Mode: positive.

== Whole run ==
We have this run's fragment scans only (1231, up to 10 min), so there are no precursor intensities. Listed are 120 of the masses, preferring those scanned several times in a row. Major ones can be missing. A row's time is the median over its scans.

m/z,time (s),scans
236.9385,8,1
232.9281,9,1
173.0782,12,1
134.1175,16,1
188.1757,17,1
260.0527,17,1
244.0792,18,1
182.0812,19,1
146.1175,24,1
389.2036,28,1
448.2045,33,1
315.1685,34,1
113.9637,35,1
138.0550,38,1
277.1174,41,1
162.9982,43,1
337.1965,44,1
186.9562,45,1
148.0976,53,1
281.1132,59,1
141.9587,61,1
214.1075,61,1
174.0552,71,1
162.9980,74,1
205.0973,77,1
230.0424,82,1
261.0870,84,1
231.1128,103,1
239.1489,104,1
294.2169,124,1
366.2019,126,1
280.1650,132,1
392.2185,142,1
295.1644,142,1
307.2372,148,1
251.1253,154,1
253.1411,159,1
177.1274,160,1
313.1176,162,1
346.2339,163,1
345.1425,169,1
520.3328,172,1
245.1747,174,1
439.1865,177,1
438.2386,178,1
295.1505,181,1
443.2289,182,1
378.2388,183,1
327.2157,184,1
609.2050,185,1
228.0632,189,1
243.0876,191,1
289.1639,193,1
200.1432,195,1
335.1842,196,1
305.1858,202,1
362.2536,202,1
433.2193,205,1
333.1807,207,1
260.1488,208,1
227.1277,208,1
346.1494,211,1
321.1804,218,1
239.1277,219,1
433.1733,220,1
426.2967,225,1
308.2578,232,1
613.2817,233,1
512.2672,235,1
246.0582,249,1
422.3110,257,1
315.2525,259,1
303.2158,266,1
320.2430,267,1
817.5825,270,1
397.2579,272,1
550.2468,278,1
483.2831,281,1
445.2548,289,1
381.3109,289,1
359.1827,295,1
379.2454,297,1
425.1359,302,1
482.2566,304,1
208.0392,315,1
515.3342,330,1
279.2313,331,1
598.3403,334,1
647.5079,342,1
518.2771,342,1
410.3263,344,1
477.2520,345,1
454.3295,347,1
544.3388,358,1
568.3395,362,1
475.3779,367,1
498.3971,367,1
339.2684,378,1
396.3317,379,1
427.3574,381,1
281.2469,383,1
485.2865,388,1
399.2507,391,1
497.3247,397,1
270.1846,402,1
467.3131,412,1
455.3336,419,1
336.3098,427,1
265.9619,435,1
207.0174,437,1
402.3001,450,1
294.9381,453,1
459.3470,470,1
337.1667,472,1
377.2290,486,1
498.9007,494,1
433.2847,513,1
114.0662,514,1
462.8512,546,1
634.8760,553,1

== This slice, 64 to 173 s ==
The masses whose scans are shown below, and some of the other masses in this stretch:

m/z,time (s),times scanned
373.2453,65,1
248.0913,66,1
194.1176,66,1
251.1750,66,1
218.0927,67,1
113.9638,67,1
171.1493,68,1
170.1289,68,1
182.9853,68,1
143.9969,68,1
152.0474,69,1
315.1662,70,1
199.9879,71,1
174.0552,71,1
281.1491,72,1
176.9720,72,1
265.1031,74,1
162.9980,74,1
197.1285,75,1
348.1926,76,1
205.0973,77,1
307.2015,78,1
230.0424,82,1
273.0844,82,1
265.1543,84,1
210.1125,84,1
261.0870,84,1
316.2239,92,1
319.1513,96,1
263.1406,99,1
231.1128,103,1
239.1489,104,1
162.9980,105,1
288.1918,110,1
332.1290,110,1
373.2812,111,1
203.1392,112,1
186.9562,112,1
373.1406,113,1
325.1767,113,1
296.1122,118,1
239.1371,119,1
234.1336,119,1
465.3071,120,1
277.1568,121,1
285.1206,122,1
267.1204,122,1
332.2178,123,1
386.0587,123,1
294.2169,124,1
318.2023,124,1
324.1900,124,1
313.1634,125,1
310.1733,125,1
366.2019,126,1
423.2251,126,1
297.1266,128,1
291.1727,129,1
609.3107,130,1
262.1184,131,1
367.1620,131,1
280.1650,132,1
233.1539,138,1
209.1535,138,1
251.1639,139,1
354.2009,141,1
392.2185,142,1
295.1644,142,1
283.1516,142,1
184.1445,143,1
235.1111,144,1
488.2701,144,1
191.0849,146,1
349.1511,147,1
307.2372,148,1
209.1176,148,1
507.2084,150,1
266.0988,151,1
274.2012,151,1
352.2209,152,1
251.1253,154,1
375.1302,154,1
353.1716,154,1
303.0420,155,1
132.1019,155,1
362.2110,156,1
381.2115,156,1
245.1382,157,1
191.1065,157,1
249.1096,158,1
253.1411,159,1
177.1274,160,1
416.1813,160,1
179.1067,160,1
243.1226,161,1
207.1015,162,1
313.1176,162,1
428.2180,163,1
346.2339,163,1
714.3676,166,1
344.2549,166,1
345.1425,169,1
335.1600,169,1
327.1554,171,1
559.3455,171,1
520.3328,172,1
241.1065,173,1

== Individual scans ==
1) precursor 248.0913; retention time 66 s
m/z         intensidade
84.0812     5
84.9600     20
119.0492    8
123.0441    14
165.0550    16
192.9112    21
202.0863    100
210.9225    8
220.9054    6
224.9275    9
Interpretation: C13H14NO4+; most likely C13H13NO4 as [M+H]+. No structure assigned. (p = 0.95).
Structure candidates for C13H13NO4 [M+H]+, most likely first: 2-(but-2-ynoylamino)-3-(4-hydroxyphenyl)propanoic acid, CC#CC(=O)NC(Cc1ccc(O)cc1)C(=O)O (40%); something else (60%)
Annotated peaks: 84.0812 C5H10N+; 119.0492 C8H7O+; 123.0441 C7H7O2+; 165.0550 C9H9O3+; 202.0863 C12H12NO2+

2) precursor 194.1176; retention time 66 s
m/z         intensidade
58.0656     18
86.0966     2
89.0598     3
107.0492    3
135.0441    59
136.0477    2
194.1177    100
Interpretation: [M]+ of C11H16NO2; best candidate, uncertain: (4-carboxyphenyl)methyl-trimethylazanium, C[N+](C)(C)Cc1ccc(C(=O)O)cc1. (p = 0.57).
Structure candidates for C11H16NO2 [M]+, most likely first: (4-carboxyphenyl)methyl-trimethylazanium, C[N+](C)(C)Cc1ccc(C(=O)O)cc1 (57%); (3-carboxyphenyl)methyl-trimethylazanium, C[N+](C)(C)Cc1cccc(C(=O)O)c1 (6%); something else (37%)
Annotated peaks: 58.0656 C3H8N+; 107.0492 C7H7O+; 135.0441 C8H7O2+; 194.1177 C11H16NO2+ precursor

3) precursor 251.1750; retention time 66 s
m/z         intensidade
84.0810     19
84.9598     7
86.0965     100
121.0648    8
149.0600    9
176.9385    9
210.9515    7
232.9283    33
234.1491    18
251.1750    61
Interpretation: Ion formula C14H23N2O2+; adduct and structure open. (p = 0.97).
Structure candidates for C14H22N2O2 [M+H]+, most likely first: N-(5-aminopentyl)-2-(4-methoxyphenyl)acetamide, COc1ccc(CC(=O)NCCCCCN)cc1 (7%); N-(5-aminopentyl)-2-(3-methoxyphenyl)acetamide, COc1cccc(CC(=O)NCCCCCN)c1 (5%); NCCCCCNC(=O)C(O)Cc1ccccc1 (in silico) (4%); NCCCCCNC(=O)CCc1ccccc1O (in silico) (3%); something else (81%)
Annotated peaks: 84.0810 C5H10N+; 86.0965 C5H12N+; 121.0648 C8H9O+; 149.0600 C9H9O2+; 234.1491 C14H20NO2+; 251.1750 C14H23N2O2+ precursor

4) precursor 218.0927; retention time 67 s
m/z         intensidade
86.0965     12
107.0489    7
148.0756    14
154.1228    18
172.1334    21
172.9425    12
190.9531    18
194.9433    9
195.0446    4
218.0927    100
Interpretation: Tentative composition C11H12N3O2+.

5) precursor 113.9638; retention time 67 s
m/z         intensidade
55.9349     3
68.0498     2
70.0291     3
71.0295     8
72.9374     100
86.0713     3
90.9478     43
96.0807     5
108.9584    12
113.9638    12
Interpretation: Probably not a sample metabolite as such: iron adduct ion, FeC2H4NO+. (p = 0.97)

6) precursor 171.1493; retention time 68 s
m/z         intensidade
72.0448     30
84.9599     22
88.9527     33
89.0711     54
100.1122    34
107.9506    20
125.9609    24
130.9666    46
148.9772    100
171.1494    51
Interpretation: Tentative composition C9H19N2O+. May be an in-source fragment. Much of the strong signal is not assigned to this ion.

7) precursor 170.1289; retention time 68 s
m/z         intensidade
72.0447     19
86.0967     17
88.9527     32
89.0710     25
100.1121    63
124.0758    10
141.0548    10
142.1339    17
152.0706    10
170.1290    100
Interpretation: Tentative composition C8H16N3O+. (p = 0.76).
Structure candidates for C8H15N3O [M+H]+, most likely first: 2-amino-4-pentyl-1,4-dihydroimidazol-5-one, CCCCCC1N=C(N)NC1=O (18%); something else (82%)
Annotated peaks: 72.0447 C3H6NO+; 86.0967 C5H12N+; 89.0710 C3H9N2O+; 100.1121 C6H14N+; 124.0758 C7H10NO+; 142.1339 C7H16N3+; 170.1290 C8H16N3O+ precursor

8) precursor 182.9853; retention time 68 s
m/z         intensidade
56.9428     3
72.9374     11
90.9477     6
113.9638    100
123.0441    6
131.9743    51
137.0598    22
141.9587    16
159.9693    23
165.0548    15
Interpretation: Reads as inorganic or metal-containing ion. (p = 0.80)

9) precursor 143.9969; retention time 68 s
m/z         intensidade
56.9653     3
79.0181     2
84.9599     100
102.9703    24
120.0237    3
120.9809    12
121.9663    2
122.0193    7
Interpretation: Reads as inorganic or metal-containing ion. (p = 0.80)

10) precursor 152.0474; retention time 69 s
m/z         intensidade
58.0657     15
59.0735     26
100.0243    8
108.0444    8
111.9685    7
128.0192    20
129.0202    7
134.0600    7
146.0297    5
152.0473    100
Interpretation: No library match. No formula scored well. Small ions: 108.0444 C6H6NO+, 58.0657 C3H8N+.

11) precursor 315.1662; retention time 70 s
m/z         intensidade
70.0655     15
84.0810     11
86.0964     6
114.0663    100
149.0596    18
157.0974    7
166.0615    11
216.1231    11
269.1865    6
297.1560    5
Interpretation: C13H23N4O5+; most likely C13H22N4O5 as [M+H]+. No structure assigned. A better scan would help confirm this. (p = 0.80).
Annotated peaks: 70.0655 C4H8N+; 84.0810 C5H10N+; 86.0964 C5H12N+; 114.0663 C4H8N3O+; 149.0596 C9H9O2+; 157.0974 C7H13N2O2+; 166.0615 C7H8N3O2+; 216.1231 C10H18NO4+; 297.1560 C13H21N4O4+

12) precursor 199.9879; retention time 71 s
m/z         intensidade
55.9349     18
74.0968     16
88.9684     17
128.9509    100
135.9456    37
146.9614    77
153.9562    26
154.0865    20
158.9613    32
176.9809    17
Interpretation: Reads as inorganic or metal-containing ion. (p = 0.80)

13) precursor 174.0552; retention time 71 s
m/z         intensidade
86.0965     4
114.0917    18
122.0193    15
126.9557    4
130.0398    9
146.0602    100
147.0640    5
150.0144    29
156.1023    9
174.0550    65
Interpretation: C10H8NO2+; most likely C10H7NO2 as [M+H]+. No structure assigned. A better scan would help confirm this. (p = 0.78).
Annotated peaks: 146.0602 C9H8NO+; 174.0550 C10H8NO2+ precursor

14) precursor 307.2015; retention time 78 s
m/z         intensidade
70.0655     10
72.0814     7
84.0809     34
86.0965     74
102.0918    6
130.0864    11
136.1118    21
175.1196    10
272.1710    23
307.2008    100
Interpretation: Ion formula C17H27N2O3+; adduct and structure open. (p = 0.99).
Annotated peaks: 70.0655 C4H8N+; 72.0814 C4H10N+; 84.0809 C5H10N+; 86.0965 C5H12N+; 102.0918 C5H12NO+; 130.0864 C6H12NO2+; 136.1118 C9H14N+; 307.2008 C17H27N2O3+ precursor

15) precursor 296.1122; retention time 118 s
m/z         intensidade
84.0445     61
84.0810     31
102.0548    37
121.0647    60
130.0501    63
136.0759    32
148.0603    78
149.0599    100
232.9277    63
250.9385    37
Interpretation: C14H18NO6+; most likely C14H17NO6 as [M+H]+. No structure assigned. (p = 0.92). Likely class: Carboxylic acids and derivatives.
Structure candidates for C14H17NO6 [M+H]+, most likely first: 2-[3-(2-hydroxyphenyl)propanoylamino]pentanedioic acid, O=C(O)CCC(NC(=O)CCc1ccccc1O)C(=O)O (9%); 2-[3-(3-hydroxyphenyl)propanoylamino]pentanedioic acid, O=C(O)CCC(NC(=O)CCc1cccc(O)c1)C(=O)O (7%); something else (84%)
Annotated peaks: 84.0445 C4H6NO+; 84.0810 C5H10N+; 102.0548 C4H8NO2+; 121.0647 C8H9O+; 130.0501 C5H8NO3+; 136.0759 C8H10NO+; 148.0603 C5H10NO4+; 149.0599 C9H9O2+

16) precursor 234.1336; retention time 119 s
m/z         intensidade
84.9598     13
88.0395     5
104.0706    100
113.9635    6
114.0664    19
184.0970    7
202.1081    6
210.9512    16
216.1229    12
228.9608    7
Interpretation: C10H20NO5+; most likely C10H19NO5 as [M+H]+. No structure assigned. (p = 0.97). Likely class: Carboxylic acids and derivatives.
Structure candidates for C10H19NO5 [M+H]+, most likely first: Methyl pantothenate, COC(=O)CCNC(=O)C(O)C(C)(C)CO (28%); Hopantenic acid, CC(C)(CO)C(O)C(=O)NCCCC(=O)O (12%); something else (60%)
Annotated peaks: 88.0395 C3H6NO2+; 104.0706 C4H10NO2+; 184.0970 C9H14NO3+; 202.1081 C9H16NO4+; 216.1229 C10H18NO4+

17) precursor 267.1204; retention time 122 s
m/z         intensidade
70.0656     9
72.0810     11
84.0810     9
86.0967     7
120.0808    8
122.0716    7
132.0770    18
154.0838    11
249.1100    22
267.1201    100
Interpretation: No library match. Candidate ion formulas, none certain: C10H15N6O3+ 0.74. Top candidate: [M+H]+ of C10H14N6O3. Under C10H15N6O3+: fragments: 249.1100 C10H13N6O2+, 132.0770 C4H10N3O2+, 122.0716 C6H8N3+, 86.0967 C5H12N+, 84.0810 C5H10N+, 72.0810 C4H10N+, 70.0656 C4H8N+. Losses from the precursor: H2O to 249.1100.

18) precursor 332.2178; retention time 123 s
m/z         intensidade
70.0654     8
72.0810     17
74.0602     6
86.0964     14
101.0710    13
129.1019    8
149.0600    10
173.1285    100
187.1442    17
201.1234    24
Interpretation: C15H30N3O5+; most likely C15H29N3O5 as [M+H]+. No structure assigned. (p = 0.99). Likely class: Carboxylic acids and derivatives.
Structure candidates for C15H29N3O5 [M+H]+, most likely first: Thr-Val-Ile, CCC(C)C(NC(=O)C(NC(=O)C(N)C(C)O)C(C)C)C(=O)O (19%); Thr-Val-Leu, CC(C)CC(NC(=O)C(NC(=O)C(N)C(C)O)C(C)C)C(=O)O (17%); something else (64%)
Annotated peaks: 70.0654 C4H8N+; 72.0810 C4H10N+; 74.0602 C3H8NO+; 86.0964 C5H12N+; 101.0710 C4H9N2O+; 129.1019 C6H13N2O+; 149.0600 C9H9O2+; 173.1285 C8H17N2O2+; 187.1442 C9H19N2O2+; 201.1234 C9H17N2O3+

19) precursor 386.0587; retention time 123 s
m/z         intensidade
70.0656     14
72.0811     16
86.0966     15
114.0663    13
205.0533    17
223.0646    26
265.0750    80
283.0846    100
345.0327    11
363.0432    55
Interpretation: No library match. No formula scored well. Small ions: 114.0663 C4H8N3O+, 86.0966 C5H12N+, 72.0811 C4H10N+, 70.0656 C4H8N+.

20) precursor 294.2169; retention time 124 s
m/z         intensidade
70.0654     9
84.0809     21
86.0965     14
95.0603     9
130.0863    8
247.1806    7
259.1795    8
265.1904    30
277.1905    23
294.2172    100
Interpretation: Tentative composition C16H28N3O2+. A better scan would help confirm this. (p = 0.71).
Annotated peaks: 70.0654 C4H8N+; 84.0809 C5H10N+; 86.0965 C5H12N+; 95.0603 C5H7N2+; 130.0863 C6H12NO2+; 247.1806 C15H23N2O+; 265.1904 C15H25N2O2+; 277.1905 C16H25N2O2+; 294.2172 C16H28N3O2+ precursor

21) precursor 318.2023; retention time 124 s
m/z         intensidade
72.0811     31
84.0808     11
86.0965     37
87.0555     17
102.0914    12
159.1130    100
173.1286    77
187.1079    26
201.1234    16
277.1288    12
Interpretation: C14H28N3O5+; most likely C14H27N3O5 as [M+H]+. No structure assigned. (p = 0.99).
Structure candidates for C14H27N3O5 [M+H]+, most likely first: Ser-Val-Ile, CCC(C)C(NC(=O)C(NC(=O)C(N)CO)C(C)C)C(=O)O (20%); Ser-Val-Leu, CC(C)CC(NC(=O)C(NC(=O)C(N)CO)C(C)C)C(=O)O (15%); Ser-Leu-Val, CC(C)CC(NC(=O)C(N)CO)C(=O)NC(C(=O)O)C(C)C (7%); something else (58%)
Annotated peaks: 72.0811 C4H10N+; 84.0808 C5H10N+; 86.0965 C5H12N+; 87.0555 C3H7N2O+; 102.0914 C5H12NO+; 159.1130 C7H15N2O2+; 173.1286 C8H17N2O2+; 187.1079 C8H15N2O3+; 201.1234 C9H17N2O3+

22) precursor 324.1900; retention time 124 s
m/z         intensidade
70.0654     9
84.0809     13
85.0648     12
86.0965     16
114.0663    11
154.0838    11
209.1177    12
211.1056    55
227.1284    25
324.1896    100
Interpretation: C14H27N3NaO4+; most likely C14H27N3O4 as [M+Na]+. No structure assigned. A better scan would help confirm this. (p = 0.84).
Structure candidates for C14H27N3O4 [M+Na]+, most likely first: Leu-Ala-Val, CC(C)CC(N)C(=O)NC(C)C(=O)NC(C(=O)O)C(C)C (7%); Ile-Ala-Val, CCC(C)C(N)C(=O)NC(C)C(=O)NC(C(=O)O)C(C)C (6%); Ala-Leu-Val, CC(C)CC(NC(=O)C(C)N)C(=O)NC(C(=O)O)C(C)C (5%); Ala-Ile-Val, CCC(C)C(NC(=O)C(C)N)C(=O)NC(C(=O)O)C(C)C (4%); something else (78%)
Annotated peaks: 70.0654 C4H8N+; 84.0809 C5H10N+; 85.0648 C5H9O+; 86.0965 C5H12N+; 114.0663 C4H8N3O+; 154.0838 C6H13NNaO2+; 209.1177 C12H17O3+; 211.1056 C8H16N2NaO3+; 227.1284 C12H19O4+; 324.1896 C14H27N3NaO4+ precursor

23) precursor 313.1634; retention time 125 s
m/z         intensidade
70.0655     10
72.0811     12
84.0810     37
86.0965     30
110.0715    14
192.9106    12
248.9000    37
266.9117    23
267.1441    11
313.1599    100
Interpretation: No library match. No formula scored well. Small ions: 110.0715 C5H8N3+, 86.0965 C5H12N+, 84.0810 C5H10N+, 72.0811 C4H10N+, 70.0655 C4H8N+. Possible markers: 110.0715 (histidine immonium), 86.0965 (leucine or isoleucine immonium), 84.0810 (lysine or pipecolate immonium).

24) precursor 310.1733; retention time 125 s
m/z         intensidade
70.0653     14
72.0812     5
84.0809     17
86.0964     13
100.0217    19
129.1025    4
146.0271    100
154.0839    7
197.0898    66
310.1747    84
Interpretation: C13H25N3NaO4+; most likely C13H25N3O4 as [M+Na]+. No structure assigned.

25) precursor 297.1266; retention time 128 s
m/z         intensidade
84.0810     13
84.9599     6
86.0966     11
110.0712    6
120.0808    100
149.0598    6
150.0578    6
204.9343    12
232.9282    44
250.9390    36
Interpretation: Tentatively H-Phe-Met-OH, CSCCC(NC(=O)C(N)Cc1ccccc1)C(=O)O or a related isomer (C14H20N2O3S, [M+H]+). (p = 0.70). Likely class: Carboxylic acids and derivatives.
Annotated peaks: 84.0810 C5H10N+; 86.0966 C5H12N+; 120.0808 C8H10N+; 149.0598 C9H9O2+; 150.0578 C5H12NO2S+

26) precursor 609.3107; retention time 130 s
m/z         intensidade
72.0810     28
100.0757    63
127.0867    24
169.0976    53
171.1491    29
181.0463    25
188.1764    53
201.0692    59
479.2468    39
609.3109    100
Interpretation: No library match. No formula scored well. Small ions: 171.1491 C9H19N2O+, 169.0976 C8H13N2O2+, 127.0867 C6H11N2O+, 100.0757 C5H10NO+, 72.0810 C4H10N+.

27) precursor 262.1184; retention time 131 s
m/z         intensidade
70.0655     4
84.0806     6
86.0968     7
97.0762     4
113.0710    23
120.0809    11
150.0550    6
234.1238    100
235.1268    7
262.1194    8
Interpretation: C13H16N3O3+; most likely C13H15N3O3 as [M+H]+. No structure assigned. (p = 0.97). Likely class: Azolidines.
Annotated peaks: 84.0806 C5H10N+; 86.0968 C5H12N+; 113.0710 C5H9N2O+; 120.0809 C8H10N+; 150.0550 C8H8NO2+; 234.1238 C12H16N3O2+; 262.1194 C13H16N3O3+ precursor

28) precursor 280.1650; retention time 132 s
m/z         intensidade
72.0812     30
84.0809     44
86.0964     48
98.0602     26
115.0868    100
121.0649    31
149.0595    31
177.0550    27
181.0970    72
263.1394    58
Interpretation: Ion formula C14H22N3O3+; adduct and structure open. (p = 0.95).
Annotated peaks: 72.0812 C4H10N+; 84.0809 C5H10N+; 86.0964 C5H12N+; 98.0602 C5H8NO+; 115.0868 C5H11N2O+; 121.0649 C8H9O+; 149.0595 C9H9O2+; 177.0550 C10H9O3+; 181.0970 C9H13N2O2+; 263.1394 C14H19N2O3+

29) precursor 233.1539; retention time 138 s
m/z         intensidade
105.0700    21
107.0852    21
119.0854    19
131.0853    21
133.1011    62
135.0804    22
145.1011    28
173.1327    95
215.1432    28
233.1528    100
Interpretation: Ion formula C15H21O2+; adduct and structure open. (p = 1.00).
Annotated peaks: 105.0700 C8H9+; 107.0852 C8H11+; 119.0854 C9H11+; 131.0853 C10H11+; 133.1011 C10H13+; 135.0804 C9H11O+; 145.1011 C11H13+; 173.1327 C13H17+; 215.1432 C15H19O+; 233.1528 C15H21O2+ precursor

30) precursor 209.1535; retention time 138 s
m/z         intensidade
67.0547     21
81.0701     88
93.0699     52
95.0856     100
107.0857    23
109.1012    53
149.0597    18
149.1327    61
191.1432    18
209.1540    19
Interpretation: Ion formula C13H21O2+; adduct and structure open. (p = 1.00).
Annotated peaks: 67.0547 C5H7+; 81.0701 C6H9+; 93.0699 C7H9+; 95.0856 C7H11+; 107.0857 C8H11+; 109.1012 C8H13+; 149.1327 C11H17+; 191.1432 C13H19O+; 209.1540 C13H21O2+ precursor

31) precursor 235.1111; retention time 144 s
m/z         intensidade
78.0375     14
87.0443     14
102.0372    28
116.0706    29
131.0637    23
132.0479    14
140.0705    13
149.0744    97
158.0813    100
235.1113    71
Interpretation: C9H19N2O3S+; most likely C9H18N2O3S as [M+H]+. No structure assigned. (p = 0.95).
Structure candidates for C9H18N2O3S [M+H]+, most likely first: CC(O)CC(=O)NCCC(=O)NCCS (in silico) (13%); something else (87%)
Annotated peaks: 78.0375 C2H8NS+; 87.0443 C4H7O2+; 102.0372 C4H8NS+; 116.0706 C5H10NO2+; 131.0637 C5H11N2S+; 132.0479 C5H10NOS+; 140.0705 C7H10NO2+; 149.0744 C5H13N2OS+; 158.0813 C7H12NO3+; 235.1113 C9H19N2O3S+ precursor

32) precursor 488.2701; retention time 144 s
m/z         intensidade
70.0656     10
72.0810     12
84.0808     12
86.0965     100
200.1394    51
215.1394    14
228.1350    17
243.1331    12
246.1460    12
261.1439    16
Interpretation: C21H38N5O8+; most likely C21H37N5O8 as [M+H]+. No structure assigned. (p = 0.76).
Annotated peaks: 70.0656 C4H8N+; 72.0810 C4H10N+; 84.0808 C5H10N+; 86.0965 C5H12N+; 200.1394 C9H18N3O2+; 215.1394 C10H19N2O3+; 228.1350 C10H18N3O3+; 261.1439 C11H21N2O5+

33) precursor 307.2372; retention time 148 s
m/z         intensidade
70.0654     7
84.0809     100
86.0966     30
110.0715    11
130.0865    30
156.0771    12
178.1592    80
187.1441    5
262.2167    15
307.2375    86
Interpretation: Ion formula C18H31N2O2+; adduct and structure open. (p = 0.98). Likely class: Carboxylic acids and derivatives.
Annotated peaks: 70.0654 C4H8N+; 84.0809 C5H10N+; 86.0966 C5H12N+; 130.0865 C6H12NO2+; 178.1592 C12H20N+; 187.1441 C9H19N2O2+; 262.2167 C17H28NO+; 307.2375 C18H31N2O2+ precursor

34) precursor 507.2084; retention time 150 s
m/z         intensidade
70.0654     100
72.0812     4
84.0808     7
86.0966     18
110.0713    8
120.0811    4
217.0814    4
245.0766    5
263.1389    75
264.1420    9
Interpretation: Ion formula C23H31N4O9+; adduct and structure open. (p = 0.99). Likely class: Polypeptides.
Annotated peaks: 70.0654 C4H8N+; 72.0812 C4H10N+; 84.0808 C5H10N+; 86.0966 C5H12N+; 110.0713 C5H8N3+; 245.0766 C9H13N2O6+; 263.1389 C14H19N2O3+

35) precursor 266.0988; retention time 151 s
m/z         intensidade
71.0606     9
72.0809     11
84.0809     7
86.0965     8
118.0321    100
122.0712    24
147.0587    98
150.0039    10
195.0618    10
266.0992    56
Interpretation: C9H20N3O2S2+; most likely C9H19N3O2S2 as [M+H]+. No structure assigned. (p = 0.93).
Structure candidates for C9H19N3O2S2 [M+H]+, most likely first: CC(=O)NCCSSCCNC(=O)CCN (in silico) (21%); something else (79%)
Annotated peaks: 71.0606 C3H7N2+; 72.0809 C4H10N+; 84.0809 C5H10N+; 86.0965 C5H12N+; 118.0321 C4H8NOS+; 122.0712 C6H8N3+; 147.0587 C5H11N2OS+; 150.0039 C4H8NOS2+; 195.0618 C6H15N2OS2+; 266.0992 C9H20N3O2S2+ precursor

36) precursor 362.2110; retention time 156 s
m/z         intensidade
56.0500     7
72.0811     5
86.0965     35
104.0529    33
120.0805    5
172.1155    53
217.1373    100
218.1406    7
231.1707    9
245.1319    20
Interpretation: C16H32N3O4S+; most likely C16H31N3O4S as [M+H]+. No structure assigned. (p = 1.00).
Annotated peaks: 56.0500 C3H6N+; 72.0811 C4H10N+; 86.0965 C5H12N+; 104.0529 C4H10NS+; 120.0805 C8H10N+; 172.1155 C9H18NS+; 217.1373 C10H21N2OS+; 231.1707 C11H23N2O3+; 245.1319 C11H21N2O2S+

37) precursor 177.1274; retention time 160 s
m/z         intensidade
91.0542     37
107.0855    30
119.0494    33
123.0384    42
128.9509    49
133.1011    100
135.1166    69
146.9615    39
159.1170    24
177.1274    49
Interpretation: Ion formula C12H17O+; adduct and structure open. (p = 1.00).
Annotated peaks: 91.0542 C7H7+; 107.0855 C8H11+; 119.0494 C8H7O+; 133.1011 C10H13+; 135.1166 C10H15+; 159.1170 C12H15+; 177.1274 C12H17O+ precursor

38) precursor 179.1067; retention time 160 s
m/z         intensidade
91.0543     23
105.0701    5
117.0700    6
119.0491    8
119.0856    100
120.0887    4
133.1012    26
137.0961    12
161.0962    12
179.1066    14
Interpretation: Ion formula C11H15O2+; adduct and structure open. (p = 1.00).
Annotated peaks: 91.0543 C7H7+; 105.0701 C8H9+; 117.0700 C9H9+; 119.0491 C8H7O+; 119.0856 C9H11+; 133.1012 C10H13+; 137.0961 C9H13O+; 161.0962 C11H13O+; 179.1066 C11H15O2+ precursor

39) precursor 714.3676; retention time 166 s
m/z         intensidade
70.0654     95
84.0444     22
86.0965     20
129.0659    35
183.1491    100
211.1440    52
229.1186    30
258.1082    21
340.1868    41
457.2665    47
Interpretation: C31H52N7O12+; most likely C31H51N7O12 as [M+H]+. No structure assigned. (p = 0.98). Likely class: Carboxylic acids and derivatives.
Annotated peaks: 70.0654 C4H8N+; 84.0444 C4H6NO+; 86.0965 C5H12N+; 129.0659 C5H9N2O2+; 183.1491 C10H19N2O+; 211.1440 C11H19N2O2+; 229.1186 C10H17N2O4+; 258.1082 C10H16N3O5+; 457.2665 C21H37N4O7+

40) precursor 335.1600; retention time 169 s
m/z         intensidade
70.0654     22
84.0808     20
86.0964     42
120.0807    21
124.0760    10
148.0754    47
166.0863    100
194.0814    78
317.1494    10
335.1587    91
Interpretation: C17H23N2O5+; most likely C17H22N2O5 as [M+H]+. No structure assigned. (p = 0.73).
Annotated peaks: 70.0654 C4H8N+; 84.0808 C5H10N+; 86.0964 C5H12N+; 120.0807 C8H10N+; 124.0760 C7H10NO+; 148.0754 C9H10NO+; 166.0863 C9H12NO2+; 194.0814 C10H12NO3+; 317.1494 C17H21N2O4+; 335.1587 C17H23N2O5+ precursor

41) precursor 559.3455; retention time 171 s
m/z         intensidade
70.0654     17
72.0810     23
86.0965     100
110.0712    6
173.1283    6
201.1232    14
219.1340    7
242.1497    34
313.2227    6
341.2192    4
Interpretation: C25H47N6O8+; most likely C25H46N6O8 as [M+H]+. No structure assigned. (p = 0.98). Likely class: Carboxylic acids and derivatives.
Annotated peaks: 70.0654 C4H8N+; 72.0810 C4H10N+; 86.0965 C5H12N+; 110.0712 C5H8N3+; 173.1283 C8H17N2O2+; 201.1232 C9H17N2O3+; 219.1340 C9H19N2O4+; 242.1497 C11H20N3O3+; 313.2227 C15H29N4O3+

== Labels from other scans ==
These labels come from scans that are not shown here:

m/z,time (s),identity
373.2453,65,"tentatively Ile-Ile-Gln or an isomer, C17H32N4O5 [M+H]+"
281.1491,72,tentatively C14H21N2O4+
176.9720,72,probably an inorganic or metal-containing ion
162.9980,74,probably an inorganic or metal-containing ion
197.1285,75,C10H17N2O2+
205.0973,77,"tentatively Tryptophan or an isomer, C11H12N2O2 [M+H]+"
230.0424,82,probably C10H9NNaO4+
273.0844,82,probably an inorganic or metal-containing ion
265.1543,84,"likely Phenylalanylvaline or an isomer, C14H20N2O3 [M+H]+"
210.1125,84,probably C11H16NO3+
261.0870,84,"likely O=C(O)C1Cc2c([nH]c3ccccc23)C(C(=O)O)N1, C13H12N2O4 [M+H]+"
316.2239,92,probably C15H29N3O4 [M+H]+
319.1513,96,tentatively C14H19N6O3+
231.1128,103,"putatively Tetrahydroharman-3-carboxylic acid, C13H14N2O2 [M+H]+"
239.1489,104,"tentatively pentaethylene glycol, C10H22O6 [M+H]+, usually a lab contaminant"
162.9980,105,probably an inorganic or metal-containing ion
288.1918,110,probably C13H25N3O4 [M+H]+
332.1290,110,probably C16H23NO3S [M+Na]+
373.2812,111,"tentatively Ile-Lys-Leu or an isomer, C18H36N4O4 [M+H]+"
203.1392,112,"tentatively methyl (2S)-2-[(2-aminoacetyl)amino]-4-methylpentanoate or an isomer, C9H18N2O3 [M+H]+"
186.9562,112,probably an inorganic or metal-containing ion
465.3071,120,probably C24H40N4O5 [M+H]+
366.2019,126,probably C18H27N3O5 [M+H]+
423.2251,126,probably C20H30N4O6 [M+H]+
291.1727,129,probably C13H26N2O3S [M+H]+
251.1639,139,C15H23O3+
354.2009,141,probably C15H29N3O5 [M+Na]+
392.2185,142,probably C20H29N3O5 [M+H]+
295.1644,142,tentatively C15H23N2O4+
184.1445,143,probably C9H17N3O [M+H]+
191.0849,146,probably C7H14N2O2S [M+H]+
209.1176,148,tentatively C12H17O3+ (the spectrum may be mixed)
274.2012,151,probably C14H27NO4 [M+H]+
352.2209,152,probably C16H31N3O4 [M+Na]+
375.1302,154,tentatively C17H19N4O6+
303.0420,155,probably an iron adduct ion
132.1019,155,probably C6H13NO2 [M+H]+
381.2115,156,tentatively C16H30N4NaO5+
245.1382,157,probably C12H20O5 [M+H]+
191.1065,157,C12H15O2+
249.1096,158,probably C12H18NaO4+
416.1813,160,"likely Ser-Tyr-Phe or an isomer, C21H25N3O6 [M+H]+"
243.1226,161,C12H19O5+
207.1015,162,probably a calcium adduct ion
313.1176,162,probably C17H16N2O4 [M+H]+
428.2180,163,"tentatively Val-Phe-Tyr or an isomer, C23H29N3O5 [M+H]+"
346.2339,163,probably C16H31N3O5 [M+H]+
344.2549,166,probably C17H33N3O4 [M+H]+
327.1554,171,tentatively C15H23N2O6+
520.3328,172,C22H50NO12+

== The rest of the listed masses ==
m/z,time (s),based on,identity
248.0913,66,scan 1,probably C13H13NO4 [M+H]+
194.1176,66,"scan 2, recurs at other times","tentatively (4-carboxyphenyl)methyl-trimethylazanium, C11H16NO2 [M]+, usually a lab contaminant (perhaps background, or a peak's tail)"
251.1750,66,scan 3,C14H23N2O2+
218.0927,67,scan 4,tentatively C11H12N3O2+
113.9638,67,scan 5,probably an iron adduct ion
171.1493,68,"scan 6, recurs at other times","tentatively C9H19N2O+ (the spectrum may be mixed) (perhaps background, or a peak's tail)"
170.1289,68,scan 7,tentatively C8H16N3O+
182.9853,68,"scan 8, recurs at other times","probably an inorganic or metal-containing ion (perhaps background, or a peak's tail)"
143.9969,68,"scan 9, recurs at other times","probably an inorganic or metal-containing ion (perhaps background, or a peak's tail)"
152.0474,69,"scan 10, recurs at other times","unassigned (perhaps background, or a peak's tail)"
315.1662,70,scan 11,probably C13H22N4O5 [M+H]+
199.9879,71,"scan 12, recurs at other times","probably an inorganic or metal-containing ion (perhaps background, or a peak's tail)"
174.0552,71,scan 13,probably C10H7NO2 [M+H]+
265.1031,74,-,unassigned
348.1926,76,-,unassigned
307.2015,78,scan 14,C17H27N2O3+
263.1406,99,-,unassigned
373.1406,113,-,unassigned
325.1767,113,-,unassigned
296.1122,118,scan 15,probably C14H17NO6 [M+H]+
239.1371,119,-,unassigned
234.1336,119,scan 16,probably C10H19NO5 [M+H]+
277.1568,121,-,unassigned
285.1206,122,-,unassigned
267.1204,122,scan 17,unassigned
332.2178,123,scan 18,probably C15H29N3O5 [M+H]+
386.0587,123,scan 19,unassigned
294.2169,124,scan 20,tentatively C16H28N3O2+
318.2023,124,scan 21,probably C14H27N3O5 [M+H]+
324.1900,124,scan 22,probably C14H27N3O4 [M+Na]+
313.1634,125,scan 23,unassigned
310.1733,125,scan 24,probably C13H25N3O4 [M+Na]+
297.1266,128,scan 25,"tentatively H-Phe-Met-OH or an isomer, C14H20N2O3S [M+H]+"
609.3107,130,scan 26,unassigned
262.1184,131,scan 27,probably C13H15N3O3 [M+H]+
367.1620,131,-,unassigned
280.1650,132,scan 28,C14H22N3O3+
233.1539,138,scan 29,C15H21O2+
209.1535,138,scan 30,C13H21O2+
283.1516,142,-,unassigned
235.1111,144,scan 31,probably C9H18N2O3S [M+H]+
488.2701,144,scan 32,probably C21H37N5O8 [M+H]+
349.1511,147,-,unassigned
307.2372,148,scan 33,C18H31N2O2+
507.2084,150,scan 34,C23H31N4O9+
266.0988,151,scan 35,probably C9H19N3O2S2 [M+H]+
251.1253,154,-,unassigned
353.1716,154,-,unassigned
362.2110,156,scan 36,probably C16H31N3O4S [M+H]+
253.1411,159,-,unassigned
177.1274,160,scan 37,C12H17O+
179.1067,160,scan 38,C11H15O2+
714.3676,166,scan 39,probably C31H51N7O12 [M+H]+
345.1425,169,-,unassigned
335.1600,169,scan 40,probably C17H22N2O5 [M+H]+
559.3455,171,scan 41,probably C25H46N6O8 [M+H]+
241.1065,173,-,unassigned